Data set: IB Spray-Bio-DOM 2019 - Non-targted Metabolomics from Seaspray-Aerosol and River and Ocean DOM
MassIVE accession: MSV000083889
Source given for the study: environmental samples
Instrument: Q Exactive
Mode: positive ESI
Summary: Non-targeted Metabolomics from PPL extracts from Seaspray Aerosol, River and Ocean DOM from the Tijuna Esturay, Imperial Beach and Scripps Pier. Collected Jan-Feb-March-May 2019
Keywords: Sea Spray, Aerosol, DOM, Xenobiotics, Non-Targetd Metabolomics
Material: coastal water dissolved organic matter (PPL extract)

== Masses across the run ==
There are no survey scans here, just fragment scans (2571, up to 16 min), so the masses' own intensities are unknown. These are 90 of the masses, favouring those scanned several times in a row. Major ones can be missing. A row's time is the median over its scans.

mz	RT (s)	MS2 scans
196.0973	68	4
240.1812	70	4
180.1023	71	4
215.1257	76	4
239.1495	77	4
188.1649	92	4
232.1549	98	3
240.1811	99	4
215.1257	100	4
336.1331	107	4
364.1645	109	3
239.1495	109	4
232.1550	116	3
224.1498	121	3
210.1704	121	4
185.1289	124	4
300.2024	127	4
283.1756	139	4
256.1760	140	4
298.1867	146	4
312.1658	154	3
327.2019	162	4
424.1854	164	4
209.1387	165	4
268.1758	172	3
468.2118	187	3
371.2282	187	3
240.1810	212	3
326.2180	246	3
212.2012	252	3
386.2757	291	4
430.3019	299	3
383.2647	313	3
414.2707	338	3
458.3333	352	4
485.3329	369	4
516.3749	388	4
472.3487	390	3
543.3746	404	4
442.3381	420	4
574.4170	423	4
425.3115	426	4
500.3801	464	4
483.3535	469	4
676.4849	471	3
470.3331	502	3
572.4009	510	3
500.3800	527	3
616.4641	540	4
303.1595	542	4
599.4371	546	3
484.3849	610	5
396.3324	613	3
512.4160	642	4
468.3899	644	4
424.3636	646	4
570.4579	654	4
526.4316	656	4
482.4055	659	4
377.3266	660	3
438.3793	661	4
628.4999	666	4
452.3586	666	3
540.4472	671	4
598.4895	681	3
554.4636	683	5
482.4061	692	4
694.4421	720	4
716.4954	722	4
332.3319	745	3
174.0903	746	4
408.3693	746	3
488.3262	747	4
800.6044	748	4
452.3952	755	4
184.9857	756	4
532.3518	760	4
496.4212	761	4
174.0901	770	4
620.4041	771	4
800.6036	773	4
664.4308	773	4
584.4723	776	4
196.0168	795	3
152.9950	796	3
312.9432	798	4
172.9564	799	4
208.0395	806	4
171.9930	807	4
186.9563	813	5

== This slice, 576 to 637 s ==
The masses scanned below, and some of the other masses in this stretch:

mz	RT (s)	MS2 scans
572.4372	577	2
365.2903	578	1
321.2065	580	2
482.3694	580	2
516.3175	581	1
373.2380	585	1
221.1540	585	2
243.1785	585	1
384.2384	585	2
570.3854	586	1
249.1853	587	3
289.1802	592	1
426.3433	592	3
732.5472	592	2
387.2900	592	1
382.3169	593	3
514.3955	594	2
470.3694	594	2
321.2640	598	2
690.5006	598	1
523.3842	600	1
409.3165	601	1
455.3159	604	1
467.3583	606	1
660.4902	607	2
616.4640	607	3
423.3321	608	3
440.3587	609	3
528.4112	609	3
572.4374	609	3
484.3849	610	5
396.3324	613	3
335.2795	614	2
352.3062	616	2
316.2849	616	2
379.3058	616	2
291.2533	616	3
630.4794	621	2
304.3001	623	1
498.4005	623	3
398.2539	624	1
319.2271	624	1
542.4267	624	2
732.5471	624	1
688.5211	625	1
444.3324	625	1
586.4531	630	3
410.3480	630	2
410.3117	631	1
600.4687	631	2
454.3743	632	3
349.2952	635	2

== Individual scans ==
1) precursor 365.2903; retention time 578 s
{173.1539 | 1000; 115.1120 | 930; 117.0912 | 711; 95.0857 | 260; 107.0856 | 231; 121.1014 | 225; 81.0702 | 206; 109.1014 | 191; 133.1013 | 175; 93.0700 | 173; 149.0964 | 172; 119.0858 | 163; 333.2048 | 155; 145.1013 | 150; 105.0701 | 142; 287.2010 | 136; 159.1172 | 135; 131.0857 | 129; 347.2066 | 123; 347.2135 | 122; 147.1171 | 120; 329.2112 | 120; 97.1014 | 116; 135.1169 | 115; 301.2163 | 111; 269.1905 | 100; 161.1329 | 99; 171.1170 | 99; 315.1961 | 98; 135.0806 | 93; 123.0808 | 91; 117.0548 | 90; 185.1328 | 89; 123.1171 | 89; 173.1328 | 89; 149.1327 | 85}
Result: Likely formula C19H40O6 ([M+H]+, ion C19H41O6+). (p = 0.90).
Annotated peaks:
m/z 81.0702 C6H9+
m/z 93.0700 C7H9+
m/z 95.0857 C7H11+
m/z 97.1014 C7H13+
m/z 105.0701 C8H9+
m/z 107.0856 C8H11+
m/z 109.1014 C8H13+
m/z 115.1120 C7H15O+
m/z 117.0548 C5H9O3+
m/z 117.0912 C6H13O2+
m/z 119.0858 C9H11+
m/z 121.1014 C9H13+
m/z 123.0808 C8H11O+
m/z 123.1171 C9H15+
m/z 131.0857 C10H11+
m/z 135.0806 C9H11O+
m/z 135.1169 C10H15+
m/z 145.1013 C11H13+
m/z 147.1171 C11H15+
m/z 149.0964 C10H13O+
m/z 149.1327 C11H17+
m/z 159.1172 C12H15+
m/z 161.1329 C12H17+
m/z 171.1170 C13H15+
m/z 173.1328 C13H17+
m/z 173.1539 C10H21O2+ (loss of C9H20O4)
m/z 185.1328 C14H17+

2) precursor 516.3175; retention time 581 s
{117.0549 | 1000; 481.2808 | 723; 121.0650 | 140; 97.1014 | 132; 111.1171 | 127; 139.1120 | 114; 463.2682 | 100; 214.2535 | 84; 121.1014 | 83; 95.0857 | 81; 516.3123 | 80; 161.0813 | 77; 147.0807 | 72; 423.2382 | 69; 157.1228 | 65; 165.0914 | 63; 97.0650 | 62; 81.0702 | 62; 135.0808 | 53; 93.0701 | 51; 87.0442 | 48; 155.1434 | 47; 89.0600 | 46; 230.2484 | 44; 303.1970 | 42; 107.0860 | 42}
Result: Likely formula C26H42O9 ([M+NH4]+, ion C26H46NO9+). (p = 0.98).
Annotated peaks:
m/z 81.0702 C6H9+
m/z 87.0442 C4H7O2+
m/z 89.0600 C4H9O2+
m/z 93.0701 C7H9+
m/z 95.0857 C7H11+
m/z 97.0650 C6H9O+
m/z 97.1014 C7H13+
m/z 107.0860 C8H11+
m/z 111.1171 C8H15+
m/z 117.0549 C5H9O3+
m/z 121.0650 C8H9O+
m/z 121.1014 C9H13+
m/z 135.0808 C9H11O+
m/z 139.1120 C9H15O+
m/z 147.0807 C10H11O+
m/z 155.1434 C10H19O+
m/z 157.1228 C9H17O2+
m/z 161.0813 C7H13O4+
m/z 165.0914 C10H13O2+
m/z 214.2535 C14H32N+
m/z 230.2484 C14H32NO+
m/z 423.2382 C23H35O7+
m/z 481.2808 C26H41O8+ (loss of H2O + NH3)
m/z 516.3123 precursor

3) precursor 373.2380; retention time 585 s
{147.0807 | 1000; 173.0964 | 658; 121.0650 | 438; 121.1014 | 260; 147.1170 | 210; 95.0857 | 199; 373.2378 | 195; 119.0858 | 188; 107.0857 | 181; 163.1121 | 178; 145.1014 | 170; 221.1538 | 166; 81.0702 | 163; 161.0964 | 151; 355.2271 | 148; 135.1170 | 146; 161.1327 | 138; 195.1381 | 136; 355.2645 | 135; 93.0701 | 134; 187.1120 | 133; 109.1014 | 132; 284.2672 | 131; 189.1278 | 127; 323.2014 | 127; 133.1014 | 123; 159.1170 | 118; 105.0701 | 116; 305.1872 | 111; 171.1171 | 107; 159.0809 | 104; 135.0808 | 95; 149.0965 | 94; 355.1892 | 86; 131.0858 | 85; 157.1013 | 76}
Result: Likely formula C23H32O4 ([M+H]+, ion C23H33O4+). (p = 0.98). Likely class: Steroids and steroid derivatives.
Annotated peaks:
m/z 81.0702 C6H9+
m/z 93.0701 C7H9+
m/z 95.0857 C7H11+
m/z 105.0701 C8H9+
m/z 107.0857 C8H11+
m/z 109.1014 C8H13+
m/z 119.0858 C9H11+
m/z 121.0650 C8H9O+
m/z 121.1014 C9H13+
m/z 131.0858 C10H11+
m/z 135.0808 C9H11O+
m/z 135.1170 C10H15+
m/z 145.1014 C11H13+
m/z 147.0807 C10H11O+
m/z 147.1170 C11H15+
m/z 149.0965 C10H13O+
m/z 157.1013 C12H13+
m/z 159.0809 C11H11O+
m/z 159.1170 C12H15+
m/z 161.0964 C11H13O+
m/z 161.1327 C12H17+
m/z 163.1121 C11H15O+
m/z 171.1171 C13H15+
m/z 173.0964 C12H13O+
m/z 187.1120 C13H15O+ (loss of C10H18O3)
m/z 189.1278 C13H17O+ (loss of C10H16O3)
m/z 195.1381 C12H19O2+ (loss of C11H14O2)
m/z 221.1538 C14H21O2+ (loss of C9H12O2)
m/z 323.2014 C22H27O2+
m/z 355.2271 C23H31O3+ (loss of H2O)
m/z 373.2378 precursor

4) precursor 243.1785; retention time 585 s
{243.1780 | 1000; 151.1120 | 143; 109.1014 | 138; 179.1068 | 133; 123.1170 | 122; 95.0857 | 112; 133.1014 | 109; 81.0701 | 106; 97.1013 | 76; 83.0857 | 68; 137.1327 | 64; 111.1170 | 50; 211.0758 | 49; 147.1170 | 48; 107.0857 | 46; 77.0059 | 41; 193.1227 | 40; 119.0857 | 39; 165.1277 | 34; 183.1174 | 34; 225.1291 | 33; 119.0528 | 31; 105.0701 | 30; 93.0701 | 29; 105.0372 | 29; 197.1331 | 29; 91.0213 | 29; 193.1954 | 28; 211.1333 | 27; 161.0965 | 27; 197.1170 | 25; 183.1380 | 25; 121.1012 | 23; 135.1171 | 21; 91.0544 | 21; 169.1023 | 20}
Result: Likely formula C14H26OS ([M+H]+, ion C14H27OS+). This scan alone may not settle the call. (p = 0.72).
Annotated peaks:
m/z 77.0059 C2H5OS+ (loss of C12H22)
m/z 81.0701 C6H9+ (loss of C8H18OS)
m/z 83.0857 C6H11+ (loss of C8H16OS)
m/z 91.0213 C3H7OS+ (loss of C11H20)
m/z 91.0544 C7H7+
m/z 93.0701 C7H9+
m/z 95.0857 C7H11+ (loss of C7H16OS)
m/z 97.1013 C7H13+ (loss of C7H14OS)
m/z 105.0372 C4H9OS+ (loss of C10H18)
m/z 105.0701 C8H9+
m/z 107.0857 C8H11+
m/z 109.1014 C8H13+ (loss of C6H14OS)
m/z 111.1170 C8H15+ (loss of C6H12OS)
m/z 119.0528 C5H11OS+ (loss of C9H16)
m/z 119.0857 C9H11+
m/z 121.1012 C9H13+
m/z 123.1170 C9H15+ (loss of C5H12OS)
m/z 135.1171 C10H15+
m/z 137.1327 C10H17+ (loss of C4H10OS)
m/z 147.1170 C11H15+
m/z 151.1120 C10H15O+
m/z 165.1277 C11H17O+
m/z 193.1954 C14H25+ (loss of H2OS)
m/z 243.1780 precursor

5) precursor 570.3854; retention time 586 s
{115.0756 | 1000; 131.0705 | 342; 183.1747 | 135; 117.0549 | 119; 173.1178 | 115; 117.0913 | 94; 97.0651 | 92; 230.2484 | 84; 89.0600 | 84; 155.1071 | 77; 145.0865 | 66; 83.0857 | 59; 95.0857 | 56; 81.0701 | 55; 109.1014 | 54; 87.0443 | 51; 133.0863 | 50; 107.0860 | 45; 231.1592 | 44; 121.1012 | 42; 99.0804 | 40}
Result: Likely formula C27H52O11 ([M+NH4]+, ion C27H56NO11+). (p = 0.87).
Annotated peaks:
m/z 81.0701 C6H9+
m/z 83.0857 C6H11+
m/z 87.0443 C4H7O2+
m/z 89.0600 C4H9O2+
m/z 95.0857 C7H11+
m/z 97.0651 C6H9O+
m/z 99.0804 C6H11O+
m/z 107.0860 C8H11+
m/z 109.1014 C8H13+
m/z 115.0756 C6H11O2+
m/z 117.0549 C5H9O3+
m/z 117.0913 C6H13O2+
m/z 121.1012 C9H13+
m/z 131.0705 C6H11O3+
m/z 145.0865 C7H13O3+
m/z 155.1071 C9H15O2+
m/z 173.1178 C9H17O3+
m/z 183.1747 C12H23O+
m/z 230.2484 C14H32NO+
m/z 231.1592 C12H23O4+

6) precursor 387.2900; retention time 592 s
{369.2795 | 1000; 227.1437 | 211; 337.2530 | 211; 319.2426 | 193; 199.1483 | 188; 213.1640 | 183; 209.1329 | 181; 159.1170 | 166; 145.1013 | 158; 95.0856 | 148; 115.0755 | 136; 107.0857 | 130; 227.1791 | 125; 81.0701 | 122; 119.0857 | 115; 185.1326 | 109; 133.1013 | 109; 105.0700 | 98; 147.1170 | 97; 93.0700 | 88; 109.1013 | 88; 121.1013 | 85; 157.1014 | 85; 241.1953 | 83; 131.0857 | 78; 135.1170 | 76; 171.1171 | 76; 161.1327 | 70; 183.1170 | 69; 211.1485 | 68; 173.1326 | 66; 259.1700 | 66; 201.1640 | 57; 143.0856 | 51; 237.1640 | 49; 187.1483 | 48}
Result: Ion formula C25H39O3+; adduct and structure open. (p = 1.00). Likely class: Steroids and steroid derivatives.
Annotated peaks:
m/z 81.0701 C6H9+
m/z 93.0700 C7H9+
m/z 95.0856 C7H11+
m/z 105.0700 C8H9+
m/z 107.0857 C8H11+
m/z 109.1013 C8H13+
m/z 115.0755 C6H11O2+
m/z 119.0857 C9H11+
m/z 121.1013 C9H13+
m/z 131.0857 C10H11+
m/z 135.1170 C10H15+
m/z 143.0856 C11H11+
m/z 145.1013 C11H13+
m/z 147.1170 C11H15+
m/z 157.1014 C12H13+
m/z 159.1170 C12H15+
m/z 161.1327 C12H17+
m/z 171.1171 C13H15+
m/z 173.1326 C13H17+
m/z 183.1170 C14H15+
m/z 185.1326 C14H17+
m/z 187.1483 C14H19+
m/z 199.1483 C15H19+ (loss of C10H20O3)
m/z 201.1640 C15H21+ (loss of C10H18O3)
m/z 209.1329 C16H17+
m/z 211.1485 C16H19+ (loss of C9H20O3)
m/z 213.1640 C16H21+ (loss of C9H18O3)
m/z 227.1437 C16H19O+ (loss of C9H20O2)
m/z 227.1791 C17H23+ (loss of C8H16O3)
m/z 241.1953 C18H25+ (loss of C7H14O3)
m/z 259.1700 C17H23O2+ (loss of C8H16O)
m/z 319.2426 C24H31+
m/z 337.2530 C24H33O+
m/z 369.2795 C25H37O2+ (loss of H2O)

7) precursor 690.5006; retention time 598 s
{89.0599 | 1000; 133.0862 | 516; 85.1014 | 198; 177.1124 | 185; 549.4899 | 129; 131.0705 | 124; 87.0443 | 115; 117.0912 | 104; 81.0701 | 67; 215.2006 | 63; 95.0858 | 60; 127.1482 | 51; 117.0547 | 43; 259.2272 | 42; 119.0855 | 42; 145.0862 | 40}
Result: Likely formula C33H68O13 ([M+NH4]+, ion C33H72NO13+). (p = 0.94). Likely class: Organooxygen compounds.
Ranked candidates for C33H68O13 [M+NH4]+:
CCCCCCCCCOCCOCCOCCOCCOCCOCCOCCOCCOCCOCCOCCOCCO, p=49%
other, p=51%
Annotated peaks:
m/z 81.0701 C6H9+
m/z 85.1014 C6H13+
m/z 87.0443 C4H7O2+
m/z 89.0599 C4H9O2+
m/z 95.0858 C7H11+
m/z 117.0547 C5H9O3+
m/z 117.0912 C6H13O2+
m/z 119.0855 C9H11+
m/z 127.1482 C9H19+
m/z 131.0705 C6H11O3+
m/z 145.0862 C7H13O3+
m/z 177.1124 C8H17O4+
m/z 215.2006 C13H27O2+
m/z 259.2272 C15H31O3+

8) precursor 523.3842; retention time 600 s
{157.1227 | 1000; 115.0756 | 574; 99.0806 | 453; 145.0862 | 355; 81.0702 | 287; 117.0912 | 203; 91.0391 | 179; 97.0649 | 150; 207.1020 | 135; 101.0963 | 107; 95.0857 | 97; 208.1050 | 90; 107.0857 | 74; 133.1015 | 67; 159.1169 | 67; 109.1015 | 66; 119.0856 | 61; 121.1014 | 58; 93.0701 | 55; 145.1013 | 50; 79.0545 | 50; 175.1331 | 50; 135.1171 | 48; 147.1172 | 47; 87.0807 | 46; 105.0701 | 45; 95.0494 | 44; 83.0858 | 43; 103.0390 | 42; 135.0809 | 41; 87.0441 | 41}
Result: Ion formula C27H55O9+; adduct and structure open. Another ion of the same compound would help confirm this. (p = 0.95).
Annotated peaks:
m/z 79.0545 C6H7+
m/z 81.0702 C6H9+
m/z 83.0858 C6H11+
m/z 87.0441 C4H7O2+
m/z 87.0807 C5H11O+
m/z 91.0391 C3H7O3+
m/z 93.0701 C7H9+
m/z 95.0494 C6H7O+
m/z 95.0857 C7H11+
m/z 97.0649 C6H9O+
m/z 99.0806 C6H11O+
m/z 101.0963 C6H13O+
m/z 103.0390 C4H7O3+
m/z 105.0701 C8H9+
m/z 107.0857 C8H11+
m/z 109.1015 C8H13+
m/z 115.0756 C6H11O2+
m/z 117.0912 C6H13O2+
m/z 119.0856 C9H11+
m/z 121.1014 C9H13+
m/z 135.0809 C9H11O+
m/z 135.1171 C10H15+
m/z 145.0862 C7H13O3+
m/z 145.1013 C11H13+
m/z 147.1172 C11H15+
m/z 157.1227 C9H17O2+
m/z 159.1169 C12H15+
m/z 175.1331 C9H19O3+
m/z 207.1020 C12H15O3+

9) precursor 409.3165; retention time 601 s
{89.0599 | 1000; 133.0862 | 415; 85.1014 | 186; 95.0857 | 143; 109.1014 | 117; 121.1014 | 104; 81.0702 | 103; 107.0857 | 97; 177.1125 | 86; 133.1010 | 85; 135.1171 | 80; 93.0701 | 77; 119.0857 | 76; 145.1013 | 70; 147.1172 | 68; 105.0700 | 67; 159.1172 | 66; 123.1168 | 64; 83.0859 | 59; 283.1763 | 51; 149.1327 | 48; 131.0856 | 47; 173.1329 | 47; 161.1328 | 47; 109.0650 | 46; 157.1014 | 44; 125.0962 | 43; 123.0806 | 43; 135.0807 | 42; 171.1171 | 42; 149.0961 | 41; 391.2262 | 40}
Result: Likely formula C21H44O7 ([M+H]+, ion C21H45O7+). (p = 0.97). Likely class: Organooxygen compounds.
Ranked candidates for C21H44O7 [M+H]+:
CCCCCCCCCOCCOCCOCCOCCOCCOCCO, p=37%
other, p=63%
Annotated peaks:
m/z 81.0702 C6H9+
m/z 83.0859 C6H11+
m/z 85.1014 C6H13+
m/z 89.0599 C4H9O2+
m/z 93.0701 C7H9+
m/z 95.0857 C7H11+
m/z 105.0700 C8H9+
m/z 107.0857 C8H11+
m/z 109.0650 C7H9O+
m/z 109.1014 C8H13+
m/z 119.0857 C9H11+
m/z 121.1014 C9H13+
m/z 123.0806 C8H11O+
m/z 123.1168 C9H15+
m/z 125.0962 C8H13O+
m/z 131.0856 C10H11+
m/z 135.0807 C9H11O+
m/z 135.1171 C10H15+
m/z 145.1013 C11H13+
m/z 147.1172 C11H15+
m/z 149.0961 C10H13O+
m/z 149.1327 C11H17+
m/z 157.1014 C12H13+
m/z 159.1172 C12H15+
m/z 161.1328 C12H17+
m/z 171.1171 C13H15+
m/z 173.1329 C13H17+
m/z 177.1125 C8H17O4+
m/z 283.1763 C12H27O7+ (loss of C9H18)

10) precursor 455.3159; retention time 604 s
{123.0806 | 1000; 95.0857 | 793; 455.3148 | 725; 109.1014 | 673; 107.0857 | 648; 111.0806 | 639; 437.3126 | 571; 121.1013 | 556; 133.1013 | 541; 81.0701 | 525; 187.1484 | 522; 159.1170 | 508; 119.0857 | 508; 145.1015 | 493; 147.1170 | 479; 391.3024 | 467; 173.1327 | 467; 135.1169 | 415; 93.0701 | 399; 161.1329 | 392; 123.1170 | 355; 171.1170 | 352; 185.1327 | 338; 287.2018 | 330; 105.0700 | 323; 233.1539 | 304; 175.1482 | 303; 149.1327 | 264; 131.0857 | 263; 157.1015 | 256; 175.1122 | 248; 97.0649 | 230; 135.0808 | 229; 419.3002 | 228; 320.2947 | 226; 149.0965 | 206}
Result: Level 3: related to the [M+H-H2O]+ ion of enoxolone, CC1(C(=O)O)CCC2(C)CCC3(C)C(=CC(=O)C4C5(C)CCC(O)C(C)(C)C5CCC43C)C2C1, with +O -CH2 (+1.9793 Da). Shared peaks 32, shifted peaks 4. That gives C29H43O4+. The formula is firmer than the structure.
Annotated peaks:
m/z 81.0701 C6H9+
m/z 93.0701 C7H9+
m/z 95.0857 C7H11+
m/z 97.0649 C6H9O+
m/z 105.0700 C8H9+
m/z 107.0857 C8H11+
m/z 109.1014 C8H13+
m/z 111.0806 C7H11O+
m/z 119.0857 C9H11+
m/z 121.1013 C9H13+
m/z 123.0806 C8H11O+
m/z 123.1170 C9H15+
m/z 131.0857 C10H11+
m/z 135.0808 C9H11O+
m/z 135.1169 C10H15+
m/z 145.1015 C11H13+
m/z 147.1170 C11H15+
m/z 149.0965 C10H13O+
m/z 149.1327 C11H17+
m/z 157.1015 C12H13+
m/z 159.1170 C12H15+
m/z 161.1329 C12H17+
m/z 171.1170 C13H15+
m/z 173.1327 C13H17+
m/z 175.1122 C12H15O+
m/z 175.1482 C13H19+
m/z 185.1327 C14H17+
m/z 187.1484 C14H19+
m/z 287.2018 C19H27O2+ (loss of C10H16O2)
m/z 455.3148 precursor

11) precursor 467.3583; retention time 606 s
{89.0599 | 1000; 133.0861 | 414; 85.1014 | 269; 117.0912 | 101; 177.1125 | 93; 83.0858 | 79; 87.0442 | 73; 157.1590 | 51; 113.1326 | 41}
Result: Ion formula C24H51O8+; adduct and structure open. (p = 1.00). Likely class: Organooxygen compounds.
Annotated peaks:
m/z 83.0858 C6H11+
m/z 85.1014 C6H13+
m/z 87.0442 C4H7O2+
m/z 89.0599 C4H9O2+
m/z 113.1326 C8H17+
m/z 117.0912 C6H13O2+
m/z 157.1590 C10H21O+
m/z 177.1125 C8H17O4+

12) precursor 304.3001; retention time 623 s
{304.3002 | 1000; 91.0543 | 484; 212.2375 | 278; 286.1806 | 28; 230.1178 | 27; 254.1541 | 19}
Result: Likely formula C21H38N ([M]+, ion C21H38N+). (p = 0.82). Likely class: Benzene and substituted derivatives.
Annotated peaks:
m/z 91.0543 C7H7+
m/z 212.2375 C14H30N+ (loss of C7H8)
m/z 304.3002 precursor

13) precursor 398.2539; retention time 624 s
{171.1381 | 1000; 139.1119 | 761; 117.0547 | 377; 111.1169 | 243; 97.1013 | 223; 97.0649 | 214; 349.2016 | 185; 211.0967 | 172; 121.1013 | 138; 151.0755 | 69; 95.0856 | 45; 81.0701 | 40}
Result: Likely formula C21H32O6 ([M+NH4]+, ion C21H36NO6+). (p = 0.97).
Annotated peaks:
m/z 81.0701 C6H9+
m/z 95.0856 C7H11+
m/z 97.0649 C6H9O+
m/z 97.1013 C7H13+
m/z 111.1169 C8H15+
m/z 117.0547 C5H9O3+
m/z 121.1013 C9H13+
m/z 139.1119 C9H15O+
m/z 151.0755 C9H11O2+
m/z 171.1381 C10H19O2+
m/z 211.0967 C11H15O4+ (loss of C10H21NO2)
m/z 349.2016 C20H29O5+

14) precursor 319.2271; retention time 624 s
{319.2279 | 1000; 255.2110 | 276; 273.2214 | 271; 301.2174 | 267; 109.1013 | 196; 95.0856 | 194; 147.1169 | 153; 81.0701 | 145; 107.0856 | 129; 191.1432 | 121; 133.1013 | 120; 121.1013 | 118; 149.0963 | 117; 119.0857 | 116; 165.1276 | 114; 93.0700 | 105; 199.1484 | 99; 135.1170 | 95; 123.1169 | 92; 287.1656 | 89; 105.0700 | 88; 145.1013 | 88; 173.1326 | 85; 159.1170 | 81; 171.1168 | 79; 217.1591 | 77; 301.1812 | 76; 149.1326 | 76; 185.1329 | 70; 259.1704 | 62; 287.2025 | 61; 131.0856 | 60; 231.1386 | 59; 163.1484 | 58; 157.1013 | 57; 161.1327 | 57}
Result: Ion formula C20H31O3+; adduct and structure open. (p = 1.00). Likely class: Prenol lipids.
Annotated peaks:
m/z 81.0701 C6H9+
m/z 93.0700 C7H9+
m/z 95.0856 C7H11+
m/z 105.0700 C8H9+
m/z 107.0856 C8H11+
m/z 109.1013 C8H13+
m/z 119.0857 C9H11+
m/z 121.1013 C9H13+ (loss of C11H18O3)
m/z 123.1169 C9H15+ (loss of C11H16O3)
m/z 131.0856 C10H11+ (loss of C10H20O3)
m/z 135.1170 C10H15+ (loss of C10H16O3)
m/z 145.1013 C11H13+ (loss of C9H18O3)
m/z 147.1169 C11H15+ (loss of C9H16O3)
m/z 149.0963 C10H13O+ (loss of C10H18O2)
m/z 149.1326 C11H17+ (loss of C9H14O3)
m/z 157.1013 C12H13+ (loss of C8H18O3)
m/z 159.1170 C12H15+ (loss of C8H16O3)
m/z 161.1327 C12H17+ (loss of C8H14O3)
m/z 163.1484 C12H19+ (loss of C8H12O3)
m/z 165.1276 C11H17O+ (loss of C9H14O2)
m/z 171.1168 C13H15+ (loss of C7H16O3)
m/z 173.1326 C13H17+ (loss of C7H14O3)
m/z 185.1329 C14H17+ (loss of C6H14O3)
m/z 191.1432 C13H19O+ (loss of C7H12O2)
m/z 199.1484 C15H19+ (loss of C5H12O3)
m/z 217.1591 C15H21O+ (loss of C5H10O2)
m/z 231.1386 C15H19O2+ (loss of C5H12O)
m/z 255.2110 C19H27+ (loss of CH2O2 + H2O)
m/z 259.1704 C17H23O2+ (loss of C3H8O)
m/z 273.2214 C19H29O+ (loss of CH2O2)
m/z 301.2174 C20H29O2+ (loss of H2O)
m/z 319.2279 precursor

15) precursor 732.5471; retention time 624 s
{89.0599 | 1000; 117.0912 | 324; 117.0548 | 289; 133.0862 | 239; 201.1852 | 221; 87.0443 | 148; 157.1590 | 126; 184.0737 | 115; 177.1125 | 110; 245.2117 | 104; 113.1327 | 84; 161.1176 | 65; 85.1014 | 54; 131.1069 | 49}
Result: Likely formula C36H74O13 ([M+NH4]+, ion C36H78NO13+). (p = 0.90). Likely class: Organooxygen compounds.
Ranked candidates for C36H74O13 [M+NH4]+:
CCCCCCCCCCCCOCCOCCOCCOCCOCCOCCOCCOCCOCCOCCOCCOCCO, p=54%
other, p=46%
Annotated peaks:
m/z 85.1014 C6H13+
m/z 87.0443 C4H7O2+
m/z 89.0599 C4H9O2+
m/z 113.1327 C8H17+
m/z 117.0548 C5H9O3+
m/z 117.0912 C6H13O2+
m/z 131.1069 C7H15O2+
m/z 157.1590 C10H21O+
m/z 161.1176 C8H17O3+
m/z 177.1125 C8H17O4+
m/z 201.1852 C12H25O2+
m/z 245.2117 C14H29O3+

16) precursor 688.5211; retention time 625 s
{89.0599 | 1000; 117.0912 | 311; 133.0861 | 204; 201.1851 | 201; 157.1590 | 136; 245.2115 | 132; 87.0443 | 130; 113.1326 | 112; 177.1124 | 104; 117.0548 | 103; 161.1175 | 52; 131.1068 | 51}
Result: Tentatively CCCCCCCCCCCCOCCOCCOCCOCCOCCOCCOCCOCCOCCOCCOCCO or a related isomer (C34H70O12, [M+NH4]+). (p = 0.51). Likely class: Organooxygen compounds.
Ranked candidates for C34H70O12 [M+NH4]+:
CCCCCCCCCCCCOCCOCCOCCOCCOCCOCCOCCOCCOCCOCCOCCO, p=38%
CCCCCCOCCOCCOCCOCCOCCOCCOCCOCCOCCOCCOCCOCCCCCC, p=8%
CCCCCCCCCOCCOCCOCCOCCOCCOCCOCCOCCOCCOCCOCCOCCC, p=5%
other, p=49%
Annotated peaks:
m/z 87.0443 C4H7O2+
m/z 89.0599 C4H9O2+
m/z 113.1326 C8H17+
m/z 117.0548 C5H9O3+
m/z 117.0912 C6H13O2+
m/z 131.1068 C7H15O2+
m/z 157.1590 C10H21O+
m/z 161.1175 C8H17O3+
m/z 177.1124 C8H17O4+
m/z 201.1851 C12H25O2+
m/z 245.2115 C14H29O3+

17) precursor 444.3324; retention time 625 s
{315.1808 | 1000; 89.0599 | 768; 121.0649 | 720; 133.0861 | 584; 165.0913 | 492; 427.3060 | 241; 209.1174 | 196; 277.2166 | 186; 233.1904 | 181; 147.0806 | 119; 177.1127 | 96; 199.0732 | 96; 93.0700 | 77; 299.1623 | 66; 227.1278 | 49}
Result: Likely CC(C)(C)CC(C)(C)c1ccc(OCCOCCOCCOCCOCCO)cc1 (C24H42O6, [M+NH4]+). (p = 0.76). Likely class: Benzene and substituted derivatives.
Ranked candidates for C24H42O6 [M+NH4]+:
CC(C)(C)CC(C)(C)c1ccc(OCCOCCOCCOCCOCCO)cc1, p=76%
other, p=24%
Annotated peaks:
m/z 93.0700 C7H9+
m/z 121.0649 C8H9O+
m/z 147.0806 C10H11O+
m/z 165.0913 C10H13O2+
m/z 209.1174 C12H17O3+
m/z 227.1278 C12H19O4+
m/z 233.1904 C16H25O+
m/z 315.1808 C16H27O6+ (loss of C8H19N)
m/z 427.3060 C24H43O6+ (loss of NH3)

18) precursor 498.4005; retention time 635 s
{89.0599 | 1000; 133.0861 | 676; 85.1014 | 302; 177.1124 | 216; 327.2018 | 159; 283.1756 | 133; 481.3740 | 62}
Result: Tentatively CCCCCCCCCCCOCCOCCOCCOCCOCCOCCOCCO or a related isomer (C25H52O8, [M+NH4]+). (p = 0.55). Likely class: Organooxygen compounds.
Annotated peaks:
m/z 85.1014 C6H13+
m/z 89.0599 C4H9O2+
m/z 177.1124 C8H17O4+
m/z 283.1756 C12H27O7+
m/z 327.2018 C14H31O8+ (loss of C11H25N)
m/z 481.3740 C25H53O8+ (loss of NH3)

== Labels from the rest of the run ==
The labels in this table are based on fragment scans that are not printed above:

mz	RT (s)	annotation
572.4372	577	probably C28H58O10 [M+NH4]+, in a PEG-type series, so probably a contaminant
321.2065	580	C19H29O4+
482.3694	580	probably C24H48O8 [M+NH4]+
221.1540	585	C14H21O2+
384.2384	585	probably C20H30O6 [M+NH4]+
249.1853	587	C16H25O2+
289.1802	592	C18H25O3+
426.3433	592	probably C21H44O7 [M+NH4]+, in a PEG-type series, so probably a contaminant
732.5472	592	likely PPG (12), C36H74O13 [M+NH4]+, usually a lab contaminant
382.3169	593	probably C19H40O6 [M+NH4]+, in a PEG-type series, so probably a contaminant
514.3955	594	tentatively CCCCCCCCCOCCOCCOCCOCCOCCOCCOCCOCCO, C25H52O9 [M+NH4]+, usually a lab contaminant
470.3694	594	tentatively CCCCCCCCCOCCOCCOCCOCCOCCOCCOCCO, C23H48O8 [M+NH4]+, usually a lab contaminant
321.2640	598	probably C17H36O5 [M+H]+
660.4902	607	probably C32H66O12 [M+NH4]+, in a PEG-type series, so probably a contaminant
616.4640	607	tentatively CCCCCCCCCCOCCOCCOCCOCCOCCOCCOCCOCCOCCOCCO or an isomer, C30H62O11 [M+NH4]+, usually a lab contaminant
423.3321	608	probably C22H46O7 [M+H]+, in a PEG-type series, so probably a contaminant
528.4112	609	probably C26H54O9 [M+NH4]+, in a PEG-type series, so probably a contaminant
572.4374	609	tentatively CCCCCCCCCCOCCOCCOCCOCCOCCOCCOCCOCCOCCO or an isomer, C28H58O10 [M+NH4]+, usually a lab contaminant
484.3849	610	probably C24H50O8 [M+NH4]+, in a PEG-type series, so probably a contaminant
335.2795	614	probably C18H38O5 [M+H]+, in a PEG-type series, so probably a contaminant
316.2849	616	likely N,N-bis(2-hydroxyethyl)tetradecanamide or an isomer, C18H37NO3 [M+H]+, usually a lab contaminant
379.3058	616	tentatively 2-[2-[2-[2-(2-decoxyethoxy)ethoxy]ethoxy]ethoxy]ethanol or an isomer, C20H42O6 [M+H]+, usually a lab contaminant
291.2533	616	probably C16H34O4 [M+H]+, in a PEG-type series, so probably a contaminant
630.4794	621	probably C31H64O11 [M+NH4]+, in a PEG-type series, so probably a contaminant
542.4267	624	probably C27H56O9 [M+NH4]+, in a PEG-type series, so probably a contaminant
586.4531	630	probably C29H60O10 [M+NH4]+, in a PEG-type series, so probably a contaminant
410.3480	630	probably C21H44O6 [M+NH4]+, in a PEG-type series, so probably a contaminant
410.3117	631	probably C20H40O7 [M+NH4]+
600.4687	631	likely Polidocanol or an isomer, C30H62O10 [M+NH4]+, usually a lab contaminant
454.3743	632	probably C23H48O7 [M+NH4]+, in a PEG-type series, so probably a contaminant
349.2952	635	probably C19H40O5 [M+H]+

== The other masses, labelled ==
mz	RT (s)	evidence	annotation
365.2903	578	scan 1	probably C19H40O6 [M+H]+
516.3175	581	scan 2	probably C26H42O9 [M+NH4]+
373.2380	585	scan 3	probably C23H32O4 [M+H]+
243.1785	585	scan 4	probably C14H26OS [M+H]+
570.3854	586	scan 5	probably C27H52O11 [M+NH4]+
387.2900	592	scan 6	C25H39O3+
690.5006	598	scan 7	probably C33H68O13 [M+NH4]+
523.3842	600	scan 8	probably C27H55O9+
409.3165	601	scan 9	probably C21H44O7 [M+H]+
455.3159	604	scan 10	C29H43O4+
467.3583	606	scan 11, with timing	probably [M+H]+ of the molecule that gives 484.3849 (C24H50O8), in a PEG-type series, so probably a contaminant
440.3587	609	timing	probably [M+NH4]+ of the molecule that gives 423.3321 (C22H46O7), in a PEG-type series, so probably a contaminant
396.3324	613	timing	probably [M+NH4]+ of the molecule that gives 379.3058 (C20H42O6), usually a lab contaminant
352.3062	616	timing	probably [M+NH4]+ of the molecule that gives 335.2795 (C18H38O5), in a PEG-type series, so probably a contaminant
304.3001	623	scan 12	probably C21H38N [M]+
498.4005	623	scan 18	tentatively CCCCCCCCCCCOCCOCCOCCOCCOCCOCCOCCO or an isomer, C25H52O8 [M+NH4]+, usually a lab contaminant
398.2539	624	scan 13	probably C21H32O6 [M+NH4]+
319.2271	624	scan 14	C20H31O3+
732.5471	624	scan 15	probably C36H74O13 [M+NH4]+, in a PEG-type series, so probably a contaminant
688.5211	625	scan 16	tentatively CCCCCCCCCCCCOCCOCCOCCOCCOCCOCCOCCOCCOCCOCCOCCO or an isomer, C34H70O12 [M+NH4]+, usually a lab contaminant
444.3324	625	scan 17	likely CC(C)(C)CC(C)(C)c1ccc(OCCOCCOCCOCCOCCO)cc1, C24H42O6 [M+NH4]+, usually a lab contaminant

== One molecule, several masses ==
- At 608 s, 2 masses probably come from one molecule, C22H46O7, in a PEG-type series, so probably a contaminant: 423.3321 [M+H]+ and 440.3587 [M+NH4]+.
- At 610 s, 2 masses probably come from one molecule, C24H50O8, in a PEG-type series, so probably a contaminant: 484.3849 [M+NH4]+ and 467.3583 [M+H]+.
- At 614 s, 2 masses probably come from one molecule, C18H38O5, in a PEG-type series, so probably a contaminant: 335.2795 [M+H]+ and 352.3062 [M+NH4]+.
- At 616 s, 2 masses probably come from one molecule, tentatively 2-[2-[2-[2-(2-decoxyethoxy)ethoxy]ethoxy]ethoxy]ethanol or an isomer (C20H42O6), usually a lab contaminant: 379.3058 [M+H]+ and 396.3324 [M+NH4]+.